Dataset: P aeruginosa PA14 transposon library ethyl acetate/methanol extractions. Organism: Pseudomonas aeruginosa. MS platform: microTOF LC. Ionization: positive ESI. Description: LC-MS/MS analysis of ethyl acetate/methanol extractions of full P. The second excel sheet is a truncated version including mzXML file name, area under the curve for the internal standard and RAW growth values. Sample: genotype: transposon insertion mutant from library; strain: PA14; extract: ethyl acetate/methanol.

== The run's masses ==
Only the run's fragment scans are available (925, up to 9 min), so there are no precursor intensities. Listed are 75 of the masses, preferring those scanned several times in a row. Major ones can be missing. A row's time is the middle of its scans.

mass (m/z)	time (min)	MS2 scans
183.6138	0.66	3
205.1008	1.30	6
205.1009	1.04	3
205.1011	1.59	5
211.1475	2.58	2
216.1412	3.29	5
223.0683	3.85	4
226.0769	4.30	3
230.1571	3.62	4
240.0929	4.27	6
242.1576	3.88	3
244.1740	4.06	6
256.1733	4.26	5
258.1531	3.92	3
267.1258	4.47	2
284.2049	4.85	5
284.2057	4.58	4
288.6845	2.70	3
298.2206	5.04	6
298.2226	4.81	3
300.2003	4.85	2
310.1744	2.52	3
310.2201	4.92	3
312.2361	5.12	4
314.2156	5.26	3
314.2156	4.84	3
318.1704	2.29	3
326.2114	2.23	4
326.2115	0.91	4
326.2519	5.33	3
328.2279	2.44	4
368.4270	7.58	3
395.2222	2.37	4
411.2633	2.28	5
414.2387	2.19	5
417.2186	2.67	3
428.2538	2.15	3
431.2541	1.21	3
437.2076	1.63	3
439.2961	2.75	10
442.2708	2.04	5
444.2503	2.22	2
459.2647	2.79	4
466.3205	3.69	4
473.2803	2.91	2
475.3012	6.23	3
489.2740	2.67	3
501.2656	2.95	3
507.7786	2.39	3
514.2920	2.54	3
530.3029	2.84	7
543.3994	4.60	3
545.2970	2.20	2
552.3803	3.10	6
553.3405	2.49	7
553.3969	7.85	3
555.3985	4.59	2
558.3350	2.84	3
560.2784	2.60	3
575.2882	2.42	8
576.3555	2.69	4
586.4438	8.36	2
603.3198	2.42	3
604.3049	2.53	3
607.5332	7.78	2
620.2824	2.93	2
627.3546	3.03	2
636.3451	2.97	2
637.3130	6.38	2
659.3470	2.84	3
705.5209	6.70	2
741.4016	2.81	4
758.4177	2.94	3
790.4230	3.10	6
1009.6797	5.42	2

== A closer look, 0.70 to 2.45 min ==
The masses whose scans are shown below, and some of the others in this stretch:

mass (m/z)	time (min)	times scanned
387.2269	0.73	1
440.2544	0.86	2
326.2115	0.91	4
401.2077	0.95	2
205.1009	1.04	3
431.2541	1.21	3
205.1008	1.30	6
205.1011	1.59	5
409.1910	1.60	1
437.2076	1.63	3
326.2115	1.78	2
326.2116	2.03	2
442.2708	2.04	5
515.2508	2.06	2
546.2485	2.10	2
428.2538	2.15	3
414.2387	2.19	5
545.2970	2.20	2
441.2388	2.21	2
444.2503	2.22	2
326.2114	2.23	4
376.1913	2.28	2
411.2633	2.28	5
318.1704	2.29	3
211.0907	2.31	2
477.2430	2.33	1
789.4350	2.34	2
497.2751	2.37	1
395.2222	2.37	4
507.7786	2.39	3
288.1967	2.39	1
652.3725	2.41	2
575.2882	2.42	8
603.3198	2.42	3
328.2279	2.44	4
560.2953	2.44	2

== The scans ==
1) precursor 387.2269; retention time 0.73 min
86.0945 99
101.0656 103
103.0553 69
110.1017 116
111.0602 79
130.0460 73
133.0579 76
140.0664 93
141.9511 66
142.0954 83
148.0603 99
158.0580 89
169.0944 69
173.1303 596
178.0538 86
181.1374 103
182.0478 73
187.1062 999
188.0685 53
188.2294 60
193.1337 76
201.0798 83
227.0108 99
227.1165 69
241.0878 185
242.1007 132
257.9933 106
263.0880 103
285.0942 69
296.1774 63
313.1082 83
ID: Likely formula C17H30N4O6 ([M+H]+, ion C17H31N4O6+). This scan alone may not settle the call. Confidence 0.90.
Possible structures for C17H30N4O6 [M+H]+ (probability):
  CCC(C)C(NC(=O)C(N)CO)C(=O)N1CCCC1C(=O)NC(C)C(=O)O (in silico), p=7%
  CC(C)CC(NC(=O)C(N)CO)C(=O)N1CCCC1C(=O)NC(C)C(=O)O (in silico), p=6%
  CC(NC(=O)C1CCCN1C(=O)C(NC(=O)C(N)C(C)O)C(C)C)C(=O)O (in silico), p=3%
  something else, p=84%

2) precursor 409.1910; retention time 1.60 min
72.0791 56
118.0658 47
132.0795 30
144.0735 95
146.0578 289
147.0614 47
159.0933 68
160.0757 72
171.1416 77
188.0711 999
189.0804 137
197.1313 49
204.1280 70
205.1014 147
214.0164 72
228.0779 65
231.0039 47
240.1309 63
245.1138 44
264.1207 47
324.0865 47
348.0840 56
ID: Ion formula probably C22H25N4O4+. Confidence 0.60.

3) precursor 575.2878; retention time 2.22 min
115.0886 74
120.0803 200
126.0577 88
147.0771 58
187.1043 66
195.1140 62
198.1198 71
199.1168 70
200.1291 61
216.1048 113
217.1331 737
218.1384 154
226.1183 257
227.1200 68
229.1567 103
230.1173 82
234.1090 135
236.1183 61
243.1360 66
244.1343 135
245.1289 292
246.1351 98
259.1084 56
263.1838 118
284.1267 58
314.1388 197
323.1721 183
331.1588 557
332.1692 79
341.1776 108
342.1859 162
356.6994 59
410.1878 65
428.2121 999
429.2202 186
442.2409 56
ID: [M+H]+ of C27H38N6O8; a weak lead is NC(=O)CCC(NC(=O)C1CCCN1C(=O)C1CCCN1C(=O)C(N)Cc1ccccc1)C(=O)NC(CO)C(=O)O or something close to it. This scan alone may not settle the call. Confidence 0.60.

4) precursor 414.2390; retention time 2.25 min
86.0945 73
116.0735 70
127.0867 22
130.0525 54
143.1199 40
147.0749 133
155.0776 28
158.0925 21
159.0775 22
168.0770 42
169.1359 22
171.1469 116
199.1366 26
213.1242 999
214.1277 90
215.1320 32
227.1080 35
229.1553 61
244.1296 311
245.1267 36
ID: Likely formula C18H31N5O6 ([M+H]+, ion C18H32N5O6+). Confidence 0.91. Class: Polypeptides. This scan alone may not settle the call.
Possible structures for C18H31N5O6 [M+H]+ (probability):
  CCC(C)C(NC(=O)CN)C(=O)N1CCCC1C(=O)NC(CCC(N)=O)C(=O)O (in silico), p=10%
  CC(C)CC(NC(=O)CN)C(=O)N1CCCC1C(=O)NC(CCC(N)=O)C(=O)O (in silico), p=4%
  something else, p=86%

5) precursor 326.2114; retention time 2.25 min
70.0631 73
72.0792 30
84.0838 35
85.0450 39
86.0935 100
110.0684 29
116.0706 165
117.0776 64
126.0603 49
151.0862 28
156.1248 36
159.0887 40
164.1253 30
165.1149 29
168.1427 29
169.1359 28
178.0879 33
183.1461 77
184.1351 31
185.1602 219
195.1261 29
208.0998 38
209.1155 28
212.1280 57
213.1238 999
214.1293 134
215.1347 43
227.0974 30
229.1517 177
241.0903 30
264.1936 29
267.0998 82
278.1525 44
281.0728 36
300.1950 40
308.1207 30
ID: Likely formula C16H27N3O4 ([M+H]+, ion C16H28N3O4+). This scan alone may not settle the call. Confidence 0.76.
Possible structures for C16H27N3O4 [M+H]+ (probability):
  Ile-Pro-Pro, CCC(C)C(N)C(=O)N1CCCC1C(=O)N1CCCC1C(=O)O, p=24%
  Leu-Pro-Pro, CC(C)CC(N)C(=O)N1CCCC1C(=O)N1CCCC1C(=O)O, p=21%
  something else, p=55%

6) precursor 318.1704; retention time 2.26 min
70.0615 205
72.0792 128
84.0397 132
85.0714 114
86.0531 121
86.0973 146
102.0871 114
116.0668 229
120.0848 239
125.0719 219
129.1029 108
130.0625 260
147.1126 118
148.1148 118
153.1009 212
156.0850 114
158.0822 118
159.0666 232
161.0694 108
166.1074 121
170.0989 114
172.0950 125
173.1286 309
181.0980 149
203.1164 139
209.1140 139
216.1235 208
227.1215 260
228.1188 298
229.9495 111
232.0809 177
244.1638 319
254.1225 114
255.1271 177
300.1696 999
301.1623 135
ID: Ion formula probably C18H24NO4+. This scan alone may not settle the call. Much of the strong signal is not assigned to this ion.

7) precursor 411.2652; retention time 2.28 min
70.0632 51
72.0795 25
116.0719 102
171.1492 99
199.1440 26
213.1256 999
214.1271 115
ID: Likely CC(C)C(N)C(=O)NC(C(=O)N1CCCC1C(=O)N1CCCC1C(=O)O)C(C)C or a close isomer (C20H34N4O5, [M+H]+). Confidence 0.78.

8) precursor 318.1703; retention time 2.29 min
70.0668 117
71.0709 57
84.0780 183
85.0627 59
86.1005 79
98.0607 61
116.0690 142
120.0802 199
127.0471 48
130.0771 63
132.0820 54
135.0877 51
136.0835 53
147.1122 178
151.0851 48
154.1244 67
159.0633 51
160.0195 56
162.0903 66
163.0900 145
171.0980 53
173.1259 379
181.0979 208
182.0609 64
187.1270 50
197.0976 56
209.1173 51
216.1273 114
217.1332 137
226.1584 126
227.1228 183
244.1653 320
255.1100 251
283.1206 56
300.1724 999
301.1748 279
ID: Ion formula probably C18H24NO4+. This scan alone may not settle the call. Much of the strong signal is not assigned to this ion.

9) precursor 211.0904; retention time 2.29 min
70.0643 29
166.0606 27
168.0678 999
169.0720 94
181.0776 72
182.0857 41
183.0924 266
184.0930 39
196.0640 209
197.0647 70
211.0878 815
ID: The ion is C10H15N2OS+. This ion alone may not settle the call. Much of the strong signal is not assigned to this ion.

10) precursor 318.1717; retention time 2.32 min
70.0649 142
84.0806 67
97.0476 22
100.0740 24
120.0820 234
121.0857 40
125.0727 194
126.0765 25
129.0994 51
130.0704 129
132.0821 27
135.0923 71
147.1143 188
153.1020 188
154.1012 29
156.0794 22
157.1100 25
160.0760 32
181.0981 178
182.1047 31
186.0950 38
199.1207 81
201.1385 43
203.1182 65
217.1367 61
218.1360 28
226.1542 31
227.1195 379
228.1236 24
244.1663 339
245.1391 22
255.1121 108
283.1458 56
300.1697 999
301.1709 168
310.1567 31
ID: Ion formula probably C18H24NO4+. This scan alone may not settle the call. Much of the strong signal is not assigned to this ion.

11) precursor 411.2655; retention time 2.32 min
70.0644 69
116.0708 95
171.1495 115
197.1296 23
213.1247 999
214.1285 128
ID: Likely CC(C)C(N)C(=O)NC(C(=O)N1CCCC1C(=O)N1CCCC1C(=O)O)C(C)C or a close isomer (C20H34N4O5, [M+H]+). Confidence 0.77. Class: Polypeptides.

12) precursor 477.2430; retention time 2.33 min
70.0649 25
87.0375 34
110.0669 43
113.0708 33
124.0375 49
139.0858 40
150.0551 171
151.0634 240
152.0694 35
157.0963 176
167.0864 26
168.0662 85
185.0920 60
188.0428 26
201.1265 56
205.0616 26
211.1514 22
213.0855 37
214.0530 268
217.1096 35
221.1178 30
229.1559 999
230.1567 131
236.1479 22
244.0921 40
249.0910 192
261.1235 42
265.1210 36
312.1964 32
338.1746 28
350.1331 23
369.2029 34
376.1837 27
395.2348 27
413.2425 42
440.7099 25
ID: Likely formula C20H36N4O7S ([M+H]+, ion C20H37N4O7S+). Confidence 0.89.
Possible structures for C20H36N4O7S [M+H]+ (probability):
  CCC(C)C(NC(=O)C1CCCN1C(=O)C(CCS(C)=O)NC(=O)C(N)C(C)O)C(=O)O (in silico), p=8%
  CC(C)CC(NC(=O)C1CCCN1C(=O)C(CCS(C)=O)NC(=O)C(N)C(C)O)C(=O)O (in silico), p=3%
  something else, p=89%

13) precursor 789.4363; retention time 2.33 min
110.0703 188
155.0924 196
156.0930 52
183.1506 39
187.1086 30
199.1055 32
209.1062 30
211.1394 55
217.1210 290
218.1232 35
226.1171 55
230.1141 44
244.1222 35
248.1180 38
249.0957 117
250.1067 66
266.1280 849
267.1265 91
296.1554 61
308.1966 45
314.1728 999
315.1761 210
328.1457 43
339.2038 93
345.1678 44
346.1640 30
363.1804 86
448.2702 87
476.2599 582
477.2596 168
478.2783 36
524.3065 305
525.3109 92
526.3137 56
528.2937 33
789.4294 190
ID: Likely formula C36H56N10O10 ([M+H]+, ion C36H57N10O10+). Confidence 0.81.
Possible structures for C36H56N10O10 [M+H]+ (probability):
  CCC(C)C(NC(=O)C1CCCN1C(=O)C(CCC(N)=O)NC(=O)C(N)Cc1cnc[nH]1)C(=O)N1CCCC1C(=O)N1CCCC1C(=O)NC(C(=O)O)C(C)O (in silico), p=8%
  CC(C)CC(NC(=O)C1CCCN1C(=O)C(CCC(N)=O)NC(=O)C(N)Cc1cnc[nH]1)C(=O)N1CCCC1C(=O)N1CCCC1C(=O)NC(C(=O)O)C(C)O (in silico), p=6%
  something else, p=86%

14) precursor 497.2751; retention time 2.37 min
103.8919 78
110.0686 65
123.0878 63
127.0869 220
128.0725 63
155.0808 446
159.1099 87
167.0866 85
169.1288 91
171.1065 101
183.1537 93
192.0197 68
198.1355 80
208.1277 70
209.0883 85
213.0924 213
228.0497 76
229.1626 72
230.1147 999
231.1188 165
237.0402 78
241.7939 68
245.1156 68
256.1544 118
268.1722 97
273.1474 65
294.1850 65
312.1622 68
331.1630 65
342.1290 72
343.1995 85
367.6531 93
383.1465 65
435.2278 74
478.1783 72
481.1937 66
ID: Ion formula probably C22H37N6O7+. May be an in-source fragment. Confidence 0.79.

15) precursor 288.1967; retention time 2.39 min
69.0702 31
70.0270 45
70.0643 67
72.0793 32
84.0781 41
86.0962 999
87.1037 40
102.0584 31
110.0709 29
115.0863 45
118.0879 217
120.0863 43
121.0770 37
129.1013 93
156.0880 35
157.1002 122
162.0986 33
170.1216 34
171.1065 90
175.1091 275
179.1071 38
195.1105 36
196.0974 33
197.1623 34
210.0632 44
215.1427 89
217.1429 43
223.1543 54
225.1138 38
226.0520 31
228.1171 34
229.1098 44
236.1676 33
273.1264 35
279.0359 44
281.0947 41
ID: Ion formula probably C18H26NO2+. Confidence 0.59.

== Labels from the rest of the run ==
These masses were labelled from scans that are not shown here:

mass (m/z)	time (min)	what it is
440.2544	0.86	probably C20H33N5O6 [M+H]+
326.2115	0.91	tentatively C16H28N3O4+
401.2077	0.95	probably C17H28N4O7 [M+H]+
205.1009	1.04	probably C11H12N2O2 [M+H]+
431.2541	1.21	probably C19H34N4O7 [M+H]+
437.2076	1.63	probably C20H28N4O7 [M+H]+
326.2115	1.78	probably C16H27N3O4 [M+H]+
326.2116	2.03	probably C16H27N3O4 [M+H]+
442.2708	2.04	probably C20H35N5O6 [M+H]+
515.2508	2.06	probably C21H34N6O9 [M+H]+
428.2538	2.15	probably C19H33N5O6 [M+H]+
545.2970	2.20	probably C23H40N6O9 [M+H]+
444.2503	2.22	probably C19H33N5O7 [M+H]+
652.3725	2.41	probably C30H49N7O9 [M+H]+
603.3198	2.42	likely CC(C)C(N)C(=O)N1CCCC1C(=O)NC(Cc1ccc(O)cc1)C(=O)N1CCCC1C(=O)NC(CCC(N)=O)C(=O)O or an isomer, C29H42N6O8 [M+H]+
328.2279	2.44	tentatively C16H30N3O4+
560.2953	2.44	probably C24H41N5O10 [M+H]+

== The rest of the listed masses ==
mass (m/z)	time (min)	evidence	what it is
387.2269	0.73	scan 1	probably C17H30N4O6 [M+H]+
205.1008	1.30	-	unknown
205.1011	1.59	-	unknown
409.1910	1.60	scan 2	tentatively C22H25N4O4+
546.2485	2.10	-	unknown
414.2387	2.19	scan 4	probably C18H31N5O6 [M+H]+
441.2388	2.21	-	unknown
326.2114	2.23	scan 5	probably C16H27N3O4 [M+H]+
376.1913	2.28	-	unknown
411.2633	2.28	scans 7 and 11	likely CC(C)C(N)C(=O)NC(C(=O)N1CCCC1C(=O)N1CCCC1C(=O)O)C(C)C or an isomer, C20H34N4O5 [M+H]+
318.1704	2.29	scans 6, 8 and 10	tentatively C18H24NO4+ (the spectrum may be mixed)
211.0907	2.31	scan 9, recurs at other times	probably C10H15N2OS+ (the spectrum may be mixed) (perhaps background, or a peak's tail)
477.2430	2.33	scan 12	probably C20H36N4O7S [M+H]+
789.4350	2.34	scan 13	probably C36H56N10O10 [M+H]+
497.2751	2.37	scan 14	tentatively C22H37N6O7+
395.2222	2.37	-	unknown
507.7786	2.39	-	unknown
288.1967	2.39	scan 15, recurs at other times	tentatively C18H26NO2+ (perhaps background, or a peak's tail)
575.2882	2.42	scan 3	tentatively NC(=O)CCC(NC(=O)C1CCCN1C(=O)C1CCCN1C(=O)C(N)Cc1ccccc1)C(=O)NC(CO)C(=O)O or an isomer, C27H38N6O8 [M+H]+